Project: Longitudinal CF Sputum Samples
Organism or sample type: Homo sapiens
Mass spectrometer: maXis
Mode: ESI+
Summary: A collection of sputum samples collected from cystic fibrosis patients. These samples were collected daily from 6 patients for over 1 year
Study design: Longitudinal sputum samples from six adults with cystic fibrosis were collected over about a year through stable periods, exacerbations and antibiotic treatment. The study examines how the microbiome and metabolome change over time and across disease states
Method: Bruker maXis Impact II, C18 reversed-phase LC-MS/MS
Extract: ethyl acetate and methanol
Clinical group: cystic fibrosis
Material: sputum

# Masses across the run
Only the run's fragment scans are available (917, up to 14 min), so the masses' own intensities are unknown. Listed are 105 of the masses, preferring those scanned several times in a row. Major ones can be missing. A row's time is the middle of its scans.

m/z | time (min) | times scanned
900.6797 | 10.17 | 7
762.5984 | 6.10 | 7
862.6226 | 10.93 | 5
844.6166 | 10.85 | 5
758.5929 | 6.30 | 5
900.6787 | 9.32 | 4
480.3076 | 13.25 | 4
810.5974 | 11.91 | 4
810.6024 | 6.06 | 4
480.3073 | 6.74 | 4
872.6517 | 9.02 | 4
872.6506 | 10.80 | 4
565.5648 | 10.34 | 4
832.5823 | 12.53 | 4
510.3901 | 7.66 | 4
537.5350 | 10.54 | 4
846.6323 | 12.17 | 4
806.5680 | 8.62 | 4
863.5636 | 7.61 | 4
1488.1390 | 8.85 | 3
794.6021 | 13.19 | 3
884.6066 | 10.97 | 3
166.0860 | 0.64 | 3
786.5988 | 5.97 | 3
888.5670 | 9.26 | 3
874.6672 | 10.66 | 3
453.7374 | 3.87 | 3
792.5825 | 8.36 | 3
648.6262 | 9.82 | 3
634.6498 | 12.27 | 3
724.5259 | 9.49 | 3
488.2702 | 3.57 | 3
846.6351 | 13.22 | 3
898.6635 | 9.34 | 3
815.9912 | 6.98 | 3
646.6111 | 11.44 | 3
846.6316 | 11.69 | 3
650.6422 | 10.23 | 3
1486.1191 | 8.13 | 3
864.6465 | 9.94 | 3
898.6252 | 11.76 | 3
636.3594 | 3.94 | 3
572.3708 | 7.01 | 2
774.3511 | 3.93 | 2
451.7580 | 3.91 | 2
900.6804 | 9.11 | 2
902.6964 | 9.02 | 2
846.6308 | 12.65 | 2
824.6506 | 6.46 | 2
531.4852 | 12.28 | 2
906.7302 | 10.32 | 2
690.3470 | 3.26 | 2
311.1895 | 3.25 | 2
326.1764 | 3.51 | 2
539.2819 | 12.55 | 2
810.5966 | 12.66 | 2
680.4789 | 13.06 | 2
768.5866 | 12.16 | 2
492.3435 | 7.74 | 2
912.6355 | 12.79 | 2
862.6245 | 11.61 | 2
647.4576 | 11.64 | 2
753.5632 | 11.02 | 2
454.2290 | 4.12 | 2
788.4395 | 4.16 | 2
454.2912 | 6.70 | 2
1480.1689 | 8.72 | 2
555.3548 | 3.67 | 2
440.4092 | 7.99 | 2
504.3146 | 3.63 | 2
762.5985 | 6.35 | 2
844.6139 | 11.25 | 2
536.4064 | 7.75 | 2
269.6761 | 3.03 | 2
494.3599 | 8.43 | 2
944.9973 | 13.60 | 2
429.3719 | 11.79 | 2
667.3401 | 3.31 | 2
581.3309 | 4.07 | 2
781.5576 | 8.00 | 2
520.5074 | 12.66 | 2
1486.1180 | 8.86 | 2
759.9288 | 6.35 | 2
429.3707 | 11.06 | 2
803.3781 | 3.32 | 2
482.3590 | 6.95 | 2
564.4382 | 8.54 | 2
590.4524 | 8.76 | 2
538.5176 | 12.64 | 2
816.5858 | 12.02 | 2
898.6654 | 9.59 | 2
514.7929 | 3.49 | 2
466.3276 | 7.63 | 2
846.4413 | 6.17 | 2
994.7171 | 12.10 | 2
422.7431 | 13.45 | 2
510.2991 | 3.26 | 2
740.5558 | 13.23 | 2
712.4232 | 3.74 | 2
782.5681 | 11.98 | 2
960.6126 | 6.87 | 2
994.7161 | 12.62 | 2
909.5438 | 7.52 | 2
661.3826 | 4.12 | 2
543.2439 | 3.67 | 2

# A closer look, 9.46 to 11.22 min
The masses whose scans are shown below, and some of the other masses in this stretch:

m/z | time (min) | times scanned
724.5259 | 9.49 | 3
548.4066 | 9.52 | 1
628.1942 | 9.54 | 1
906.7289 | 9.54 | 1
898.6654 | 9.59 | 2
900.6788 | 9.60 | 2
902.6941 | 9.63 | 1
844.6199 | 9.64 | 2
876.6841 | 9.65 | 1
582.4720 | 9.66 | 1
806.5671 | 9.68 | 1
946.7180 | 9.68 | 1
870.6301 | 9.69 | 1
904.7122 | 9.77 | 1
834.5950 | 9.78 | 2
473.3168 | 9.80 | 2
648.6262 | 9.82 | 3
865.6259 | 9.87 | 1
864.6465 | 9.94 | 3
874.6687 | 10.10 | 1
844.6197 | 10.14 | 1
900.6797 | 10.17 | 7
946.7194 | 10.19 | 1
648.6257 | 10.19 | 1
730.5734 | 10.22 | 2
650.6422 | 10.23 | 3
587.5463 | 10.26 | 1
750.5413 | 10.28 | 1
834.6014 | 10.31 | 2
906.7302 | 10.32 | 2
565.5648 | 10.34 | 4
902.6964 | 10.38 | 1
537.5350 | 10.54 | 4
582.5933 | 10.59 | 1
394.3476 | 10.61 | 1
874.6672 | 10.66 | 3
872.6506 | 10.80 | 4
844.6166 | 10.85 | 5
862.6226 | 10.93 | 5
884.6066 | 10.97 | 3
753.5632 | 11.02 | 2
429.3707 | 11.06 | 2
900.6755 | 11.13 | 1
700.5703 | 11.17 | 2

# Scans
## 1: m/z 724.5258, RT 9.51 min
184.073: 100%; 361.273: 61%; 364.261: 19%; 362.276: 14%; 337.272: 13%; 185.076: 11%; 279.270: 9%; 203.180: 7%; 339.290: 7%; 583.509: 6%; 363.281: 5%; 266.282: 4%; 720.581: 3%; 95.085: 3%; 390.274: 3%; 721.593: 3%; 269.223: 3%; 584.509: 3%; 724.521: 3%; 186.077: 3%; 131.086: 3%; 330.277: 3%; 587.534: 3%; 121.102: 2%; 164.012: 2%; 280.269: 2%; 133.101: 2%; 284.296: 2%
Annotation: Composition C41H75NO7P+; not identified further. Confidence 0.99. Likely class: Glycerophospholipids.
Fragment ions:
  203.180 C15H23+
  279.270 C19H35O+
  337.272 C21H37O3+
  339.290 C21H39O3+
  361.273 C23H37O3+
  583.509 C39H67O3+
  724.521 C41H75NO7P+ (precursor)

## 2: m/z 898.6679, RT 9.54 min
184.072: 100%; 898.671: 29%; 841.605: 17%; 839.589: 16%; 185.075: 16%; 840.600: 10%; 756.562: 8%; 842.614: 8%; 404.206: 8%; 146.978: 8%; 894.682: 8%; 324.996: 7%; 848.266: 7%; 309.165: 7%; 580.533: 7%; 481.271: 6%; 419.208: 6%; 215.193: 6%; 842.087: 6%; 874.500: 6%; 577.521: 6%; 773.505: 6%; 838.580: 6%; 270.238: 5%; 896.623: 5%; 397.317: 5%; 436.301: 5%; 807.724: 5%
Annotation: Ion formula probably C54H93NO7P+. Confidence 0.58.
Fragment ions:
  436.301 C32H38N+
  839.589 C51H84O7P+ (loss of C3H9N)
  841.605 C51H86O7P+ (loss of C3H7N)
  898.671 C54H93NO7P+ (precursor)

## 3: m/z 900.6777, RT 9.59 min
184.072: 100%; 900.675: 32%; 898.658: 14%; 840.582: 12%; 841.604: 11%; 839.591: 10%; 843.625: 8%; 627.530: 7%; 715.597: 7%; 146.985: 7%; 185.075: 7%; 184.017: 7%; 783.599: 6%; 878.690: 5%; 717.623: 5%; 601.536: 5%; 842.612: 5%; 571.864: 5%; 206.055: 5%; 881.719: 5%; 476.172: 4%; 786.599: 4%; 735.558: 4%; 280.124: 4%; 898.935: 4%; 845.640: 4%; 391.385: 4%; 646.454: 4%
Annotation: Ion formula probably C54H95NO7P+. This scan alone may not settle the call. Confidence 0.72.
Fragment ions:
  146.985 C4H4O4P+
  627.530 C41H71O4+
  841.604 C51H86O7P+ (loss of C3H9N)
  843.625 C51H88O7P+ (loss of C3H7N)
  900.675 C54H95NO7P+ (precursor)

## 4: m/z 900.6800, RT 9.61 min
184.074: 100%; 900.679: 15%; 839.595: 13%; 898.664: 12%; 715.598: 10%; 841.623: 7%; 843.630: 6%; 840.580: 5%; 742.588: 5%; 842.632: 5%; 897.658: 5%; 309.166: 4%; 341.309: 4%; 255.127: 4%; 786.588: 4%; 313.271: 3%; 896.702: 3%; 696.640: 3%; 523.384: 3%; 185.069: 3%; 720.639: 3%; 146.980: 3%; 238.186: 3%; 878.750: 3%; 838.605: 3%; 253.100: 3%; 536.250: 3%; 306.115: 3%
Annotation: Tentatively the lipid PC O-46:8 (C54H94NO7P, [M+H]+). Confidence 0.54.
Fragment ions:
  742.588 C46H81NO4P+
  843.630 C51H88O7P+ (loss of C3H7N)
  900.679 C54H95NO7P+ (precursor)

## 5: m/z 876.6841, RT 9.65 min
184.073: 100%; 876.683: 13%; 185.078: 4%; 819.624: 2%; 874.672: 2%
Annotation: Level 3: PC O-44:6 | C52H94NO7P | [M+H]+.

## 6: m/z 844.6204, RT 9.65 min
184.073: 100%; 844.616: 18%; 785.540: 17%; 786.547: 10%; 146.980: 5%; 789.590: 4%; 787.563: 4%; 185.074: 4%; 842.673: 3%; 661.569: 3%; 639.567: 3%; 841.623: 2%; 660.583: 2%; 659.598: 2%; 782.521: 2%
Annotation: Ion formula probably C48H88NNaO7P+. Confidence 0.52.
Fragment ions:
  785.540 C45H79NaO7P+ (loss of C3H9N)
  786.547 C45H80NaO7P+•
  787.563 C45H81NaO7P+ (loss of C3H7N)
  844.616 C48H88NNaO7P+ (precursor)

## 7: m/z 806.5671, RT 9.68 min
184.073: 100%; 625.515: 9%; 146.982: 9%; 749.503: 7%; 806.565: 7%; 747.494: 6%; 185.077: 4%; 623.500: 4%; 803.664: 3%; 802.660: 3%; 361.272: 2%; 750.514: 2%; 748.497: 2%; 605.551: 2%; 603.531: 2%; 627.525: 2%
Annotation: Likely formula C46H80NO8P ([M+H]+, ion C46H81NO8P+). Confidence 0.94.
Fragment ions:
  747.494 C43H72O8P+ (loss of C3H9N)
  806.565 C46H81NO8P+ (precursor)

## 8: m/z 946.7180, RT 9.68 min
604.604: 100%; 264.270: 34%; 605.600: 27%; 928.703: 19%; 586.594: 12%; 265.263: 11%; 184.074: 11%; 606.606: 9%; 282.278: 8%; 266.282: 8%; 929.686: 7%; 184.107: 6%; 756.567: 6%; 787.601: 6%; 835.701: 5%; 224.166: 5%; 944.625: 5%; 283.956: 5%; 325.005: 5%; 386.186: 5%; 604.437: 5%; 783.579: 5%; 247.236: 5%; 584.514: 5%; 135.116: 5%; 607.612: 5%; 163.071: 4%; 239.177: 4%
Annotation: Probably Hex2Cer 40:1;O2, C52H99NO13, as [M+H]+. Confidence 0.85.
Fragment ions:
  135.116 C10H15+
  239.177 C18H23+
  266.282 C18H36N+
  282.278 C18H36NO+
  586.594 C40H76NO+
  604.437 C32H62NO9+
  604.604 C40H78NO2+
  783.579 C41H83O13+
  835.701 C51H95O8+
  928.703 C52H98NO12+ (loss of H2O)
  929.686 C52H97O13+ (loss of NH3)

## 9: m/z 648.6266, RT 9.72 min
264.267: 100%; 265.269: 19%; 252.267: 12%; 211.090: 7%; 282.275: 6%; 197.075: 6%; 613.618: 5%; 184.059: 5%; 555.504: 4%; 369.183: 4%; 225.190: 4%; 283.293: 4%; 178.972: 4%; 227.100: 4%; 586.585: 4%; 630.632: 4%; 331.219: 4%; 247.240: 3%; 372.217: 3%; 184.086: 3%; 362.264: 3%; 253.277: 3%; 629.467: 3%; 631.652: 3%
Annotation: Likely formula C42H81NO3 ([M+H]+, ion C42H82NO3+). This scan alone may not settle the call. Confidence 0.87.
Fragment ions:
  252.267 C17H34N+
  264.267 C18H34N+

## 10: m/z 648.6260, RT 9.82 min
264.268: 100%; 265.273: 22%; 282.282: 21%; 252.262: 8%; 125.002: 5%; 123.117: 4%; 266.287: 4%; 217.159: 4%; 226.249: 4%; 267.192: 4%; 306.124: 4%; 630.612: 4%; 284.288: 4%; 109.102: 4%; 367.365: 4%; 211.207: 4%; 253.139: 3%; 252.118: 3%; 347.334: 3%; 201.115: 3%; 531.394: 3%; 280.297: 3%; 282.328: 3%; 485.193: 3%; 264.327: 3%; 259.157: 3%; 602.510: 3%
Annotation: Likely formula C42H81NO3 ([M+H]+, ion C42H82NO3+). This scan alone may not settle the call. Confidence 0.82.
Fragment ions:
  123.117 C9H15+
  217.159 C15H21O+
  264.268 C18H34N+

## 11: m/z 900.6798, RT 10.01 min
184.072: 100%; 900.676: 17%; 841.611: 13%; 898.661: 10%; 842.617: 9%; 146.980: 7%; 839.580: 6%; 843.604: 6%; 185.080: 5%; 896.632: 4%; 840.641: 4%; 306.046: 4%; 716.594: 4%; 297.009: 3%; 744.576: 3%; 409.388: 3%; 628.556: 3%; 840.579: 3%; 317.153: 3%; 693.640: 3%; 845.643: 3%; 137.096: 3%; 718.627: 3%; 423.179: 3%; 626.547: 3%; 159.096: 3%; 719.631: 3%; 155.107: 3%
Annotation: Ion formula probably C54H95NO7P+. This scan alone may not settle the call. Confidence 0.72.
Fragment ions:
  185.080 C9H13O4+
  841.611 C51H86O7P+ (loss of C3H9N)
  900.676 C54H95NO7P+ (precursor)

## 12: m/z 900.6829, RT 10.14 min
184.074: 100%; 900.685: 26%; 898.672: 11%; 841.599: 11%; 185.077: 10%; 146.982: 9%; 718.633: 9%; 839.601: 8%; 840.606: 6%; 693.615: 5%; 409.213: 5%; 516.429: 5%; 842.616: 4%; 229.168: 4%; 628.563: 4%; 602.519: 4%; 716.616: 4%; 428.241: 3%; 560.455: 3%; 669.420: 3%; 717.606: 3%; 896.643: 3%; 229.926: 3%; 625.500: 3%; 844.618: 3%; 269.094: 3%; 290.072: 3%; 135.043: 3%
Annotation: Tentatively the lipid PC O-46:8 (C54H94NO7P, [M+H]+). This scan alone may not settle the call. Confidence 0.69.

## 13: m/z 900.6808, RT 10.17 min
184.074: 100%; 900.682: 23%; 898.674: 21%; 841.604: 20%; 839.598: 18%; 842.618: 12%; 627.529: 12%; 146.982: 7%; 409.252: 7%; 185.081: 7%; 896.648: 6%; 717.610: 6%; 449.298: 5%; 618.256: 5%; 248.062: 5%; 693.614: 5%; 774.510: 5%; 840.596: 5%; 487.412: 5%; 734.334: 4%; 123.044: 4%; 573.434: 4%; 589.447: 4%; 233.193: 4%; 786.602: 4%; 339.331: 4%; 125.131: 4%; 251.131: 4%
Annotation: Tentatively the lipid PC O-46:8 (C54H94NO7P, [M+H]+). Confidence 0.58.
Fragment ions:
  123.044 C7H7O2+
  125.131 C9H17+
  185.081 C9H13O4+
  409.252 C30H33O+
  487.412 C32H55O3+
  841.604 C51H86O7P+ (loss of C3H9N)
  842.618 C51H87O7P+•
  900.682 C54H95NO7P+ (precursor)

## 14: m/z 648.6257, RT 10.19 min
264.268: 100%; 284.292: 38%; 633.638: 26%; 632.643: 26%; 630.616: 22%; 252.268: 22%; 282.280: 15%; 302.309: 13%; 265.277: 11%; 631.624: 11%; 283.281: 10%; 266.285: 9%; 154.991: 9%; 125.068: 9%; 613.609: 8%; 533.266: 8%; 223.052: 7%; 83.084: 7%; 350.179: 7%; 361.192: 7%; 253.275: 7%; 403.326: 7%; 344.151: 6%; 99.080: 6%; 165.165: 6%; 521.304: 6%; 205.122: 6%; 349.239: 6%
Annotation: ceramide; Cer 18:1;O2/24:1; C42H81NO3; [M+H]+.
Fragment ions:
  83.084 C6H11+
  99.080 C6H11O+
  205.122 C13H17O2+
  252.268 C17H34N+
  264.268 C18H34N+
  266.285 C18H36N+
  282.280 C18H36NO+
  630.616 C42H80NO2+ (loss of H2O)

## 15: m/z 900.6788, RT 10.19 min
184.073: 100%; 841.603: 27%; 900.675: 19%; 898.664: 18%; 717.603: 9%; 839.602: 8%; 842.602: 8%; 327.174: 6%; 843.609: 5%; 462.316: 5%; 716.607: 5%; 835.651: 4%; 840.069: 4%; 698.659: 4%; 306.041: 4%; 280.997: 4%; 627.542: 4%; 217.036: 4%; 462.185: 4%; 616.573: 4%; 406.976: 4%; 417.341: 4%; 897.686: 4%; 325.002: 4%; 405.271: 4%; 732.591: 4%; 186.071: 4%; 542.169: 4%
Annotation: Tentatively the lipid PC O-46:8 (C54H94NO7P, [M+H]+). This scan alone may not settle the call. Confidence 0.68.
Fragment ions:
  327.174 C24H23O+
  462.316 C34H40N+
  835.651 C50H92O7P+ (loss of C4H3N)
  841.603 C51H86O7P+ (loss of C3H9N)
  842.602 C50H85NO7P+ (loss of C4H10)
  900.675 C54H95NO7P+ (precursor)

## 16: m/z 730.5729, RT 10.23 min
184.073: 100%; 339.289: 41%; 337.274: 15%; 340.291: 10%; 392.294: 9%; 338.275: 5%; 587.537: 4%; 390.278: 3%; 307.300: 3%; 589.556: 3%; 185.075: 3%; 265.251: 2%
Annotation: Composition C41H81NO7P+; not identified further. Confidence 1.00. Likely class: Glycerophospholipids.
Fragment ions:
  337.274 C21H37O3+
  339.289 C21H39O3+

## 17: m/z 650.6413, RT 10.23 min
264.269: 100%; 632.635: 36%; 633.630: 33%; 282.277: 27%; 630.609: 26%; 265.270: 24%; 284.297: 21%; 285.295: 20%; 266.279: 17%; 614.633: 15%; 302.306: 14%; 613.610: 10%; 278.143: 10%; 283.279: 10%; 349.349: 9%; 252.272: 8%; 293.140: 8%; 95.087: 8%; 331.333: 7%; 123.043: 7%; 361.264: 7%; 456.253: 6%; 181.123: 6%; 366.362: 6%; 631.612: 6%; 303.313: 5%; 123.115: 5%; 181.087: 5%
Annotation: Cer 18:1;O2/24:0, C42H83NO3, [M+H]+; ceramide by its class-specific fragments.
Fragment ions:
  123.043 C7H7O2+
  181.123 C11H17O2+
  264.269 C18H34N+
  282.277 C18H36NO+
  302.306 C18H40NO2+
  331.333 C24H43+
  632.635 C42H82NO2+ (loss of H2O)

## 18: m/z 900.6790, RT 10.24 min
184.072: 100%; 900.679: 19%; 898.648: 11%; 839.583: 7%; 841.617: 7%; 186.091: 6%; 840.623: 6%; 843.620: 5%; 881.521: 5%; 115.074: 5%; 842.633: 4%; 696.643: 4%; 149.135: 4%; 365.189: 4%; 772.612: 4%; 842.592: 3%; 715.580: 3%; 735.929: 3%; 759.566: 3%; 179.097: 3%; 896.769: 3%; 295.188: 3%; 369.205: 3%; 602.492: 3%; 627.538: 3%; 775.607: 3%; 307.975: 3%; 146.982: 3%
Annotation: Tentatively the lipid PC O-46:8 (C54H94NO7P, [M+H]+). This scan alone may not settle the call. Confidence 0.68.
Fragment ions:
  186.091 C12H12NO+
  840.623 C51H87NO6P+ (loss of C3H8O)
  843.620 C51H88O7P+ (loss of C3H7N)
  900.679 C54H95NO7P+ (precursor)

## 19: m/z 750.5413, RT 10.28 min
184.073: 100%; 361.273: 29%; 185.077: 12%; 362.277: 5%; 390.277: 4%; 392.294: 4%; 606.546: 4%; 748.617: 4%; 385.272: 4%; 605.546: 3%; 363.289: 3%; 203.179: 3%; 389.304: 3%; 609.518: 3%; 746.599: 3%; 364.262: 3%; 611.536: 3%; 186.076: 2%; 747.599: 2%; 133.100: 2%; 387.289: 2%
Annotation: Composition C43H77NO7P+; not identified further. Confidence 0.96. Likely class: Glycerophospholipids.
Fragment ions:
  361.273 C23H37O3+

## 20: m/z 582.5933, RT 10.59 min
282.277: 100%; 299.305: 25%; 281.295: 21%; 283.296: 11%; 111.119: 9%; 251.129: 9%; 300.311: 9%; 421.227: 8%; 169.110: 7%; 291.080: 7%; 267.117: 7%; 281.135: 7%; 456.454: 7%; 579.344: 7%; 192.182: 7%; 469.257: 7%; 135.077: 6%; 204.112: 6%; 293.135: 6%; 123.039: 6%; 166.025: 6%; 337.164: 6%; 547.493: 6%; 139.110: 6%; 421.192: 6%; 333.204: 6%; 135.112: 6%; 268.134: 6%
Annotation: Ion formula probably C36H76N3O2+. Another ion of the same compound would help confirm this. Confidence 0.81.
Fragment ions:
  135.112 C5H15N2O2+
  281.295 C18H37N2+
  282.277 C18H36NO+
  299.305 C18H39N2O+
  456.454 C27H58N3O2+

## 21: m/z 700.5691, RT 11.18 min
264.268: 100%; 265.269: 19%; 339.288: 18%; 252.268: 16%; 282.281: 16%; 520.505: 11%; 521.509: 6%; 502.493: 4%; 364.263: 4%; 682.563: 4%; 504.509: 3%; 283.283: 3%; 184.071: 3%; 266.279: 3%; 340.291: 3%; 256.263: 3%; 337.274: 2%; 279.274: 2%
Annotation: Fragments are those of a hexosylceramide. Mass fits HexCer 18:1;O2/16:0, C40H77NO8, as [M+H]+.
Fragment ions:
  252.268 C17H34N+
  264.268 C18H34N+
  339.288 C21H39O3+
  364.263 C25H34NO+
  520.505 C34H66NO2+
  521.509 C38H65+

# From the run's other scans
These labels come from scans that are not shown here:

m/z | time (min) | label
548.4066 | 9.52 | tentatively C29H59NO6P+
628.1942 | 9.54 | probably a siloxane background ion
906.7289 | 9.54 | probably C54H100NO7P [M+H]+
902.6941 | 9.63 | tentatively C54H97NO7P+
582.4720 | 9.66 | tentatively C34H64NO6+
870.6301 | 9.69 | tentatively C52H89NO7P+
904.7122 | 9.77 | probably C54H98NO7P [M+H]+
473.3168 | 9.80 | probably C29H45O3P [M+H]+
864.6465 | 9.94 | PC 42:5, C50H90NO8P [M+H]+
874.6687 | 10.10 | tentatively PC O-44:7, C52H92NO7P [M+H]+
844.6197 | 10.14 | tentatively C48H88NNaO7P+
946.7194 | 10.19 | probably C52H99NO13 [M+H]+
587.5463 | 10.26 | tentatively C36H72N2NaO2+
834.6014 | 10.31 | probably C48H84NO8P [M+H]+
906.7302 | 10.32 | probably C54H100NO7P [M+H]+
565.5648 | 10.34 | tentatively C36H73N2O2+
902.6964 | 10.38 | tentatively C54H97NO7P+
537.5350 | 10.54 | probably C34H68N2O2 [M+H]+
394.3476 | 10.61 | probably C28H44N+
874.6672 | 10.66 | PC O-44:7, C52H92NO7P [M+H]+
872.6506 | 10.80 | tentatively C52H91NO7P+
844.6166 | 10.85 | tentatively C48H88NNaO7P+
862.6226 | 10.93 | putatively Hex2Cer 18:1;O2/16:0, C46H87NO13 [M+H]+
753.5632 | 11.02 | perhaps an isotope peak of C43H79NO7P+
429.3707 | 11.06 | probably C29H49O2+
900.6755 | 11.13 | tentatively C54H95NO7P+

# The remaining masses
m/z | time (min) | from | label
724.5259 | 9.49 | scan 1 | C41H75NO7P+
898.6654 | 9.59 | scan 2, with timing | tentatively C54H93NO7P+, though it may just be [M+Na]+ of the molecule that gives 876.6841 (PC O-44:6)
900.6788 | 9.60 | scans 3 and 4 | tentatively PC O-46:8, C54H94NO7P [M+H]+
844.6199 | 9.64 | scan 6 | tentatively C48H88NNaO7P+
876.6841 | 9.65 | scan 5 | PC O-44:6, C52H94NO7P [M+H]+
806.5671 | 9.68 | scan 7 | probably C46H80NO8P [M+H]+
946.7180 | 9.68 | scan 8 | likely Hex2Cer 40:1;O2, C52H99NO13 [M+H]+
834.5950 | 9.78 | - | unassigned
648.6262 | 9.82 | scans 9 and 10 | probably C42H81NO3 [M+H]+
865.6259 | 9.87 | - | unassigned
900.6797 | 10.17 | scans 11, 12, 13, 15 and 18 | tentatively PC O-46:8, C54H94NO7P [M+H]+
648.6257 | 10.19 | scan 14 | Cer 18:1;O2/24:1, C42H81NO3 [M+H]+
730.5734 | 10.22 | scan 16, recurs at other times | C41H81NO7P+ (perhaps background, or a peak's tail)
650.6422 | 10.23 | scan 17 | Cer 18:1;O2/24:0, C42H83NO3 [M+H]+
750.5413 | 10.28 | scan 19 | C43H77NO7P+
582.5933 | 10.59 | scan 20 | tentatively C36H76N3O2+
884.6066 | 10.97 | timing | probably [M+Na]+ of the molecule that gives 862.6226 (putatively Hex2Cer 18:1;O2/16:0)
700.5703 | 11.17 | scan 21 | HexCer 18:1;O2/16:0, C40H77NO8 [M+H]+

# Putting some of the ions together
- At 10.93 min, 2 masses probably come from one molecule, putatively Hex2Cer 18:1;O2/16:0 (C46H87NO13): 862.6226 [M+H]+ and 884.6066 [M+Na]+.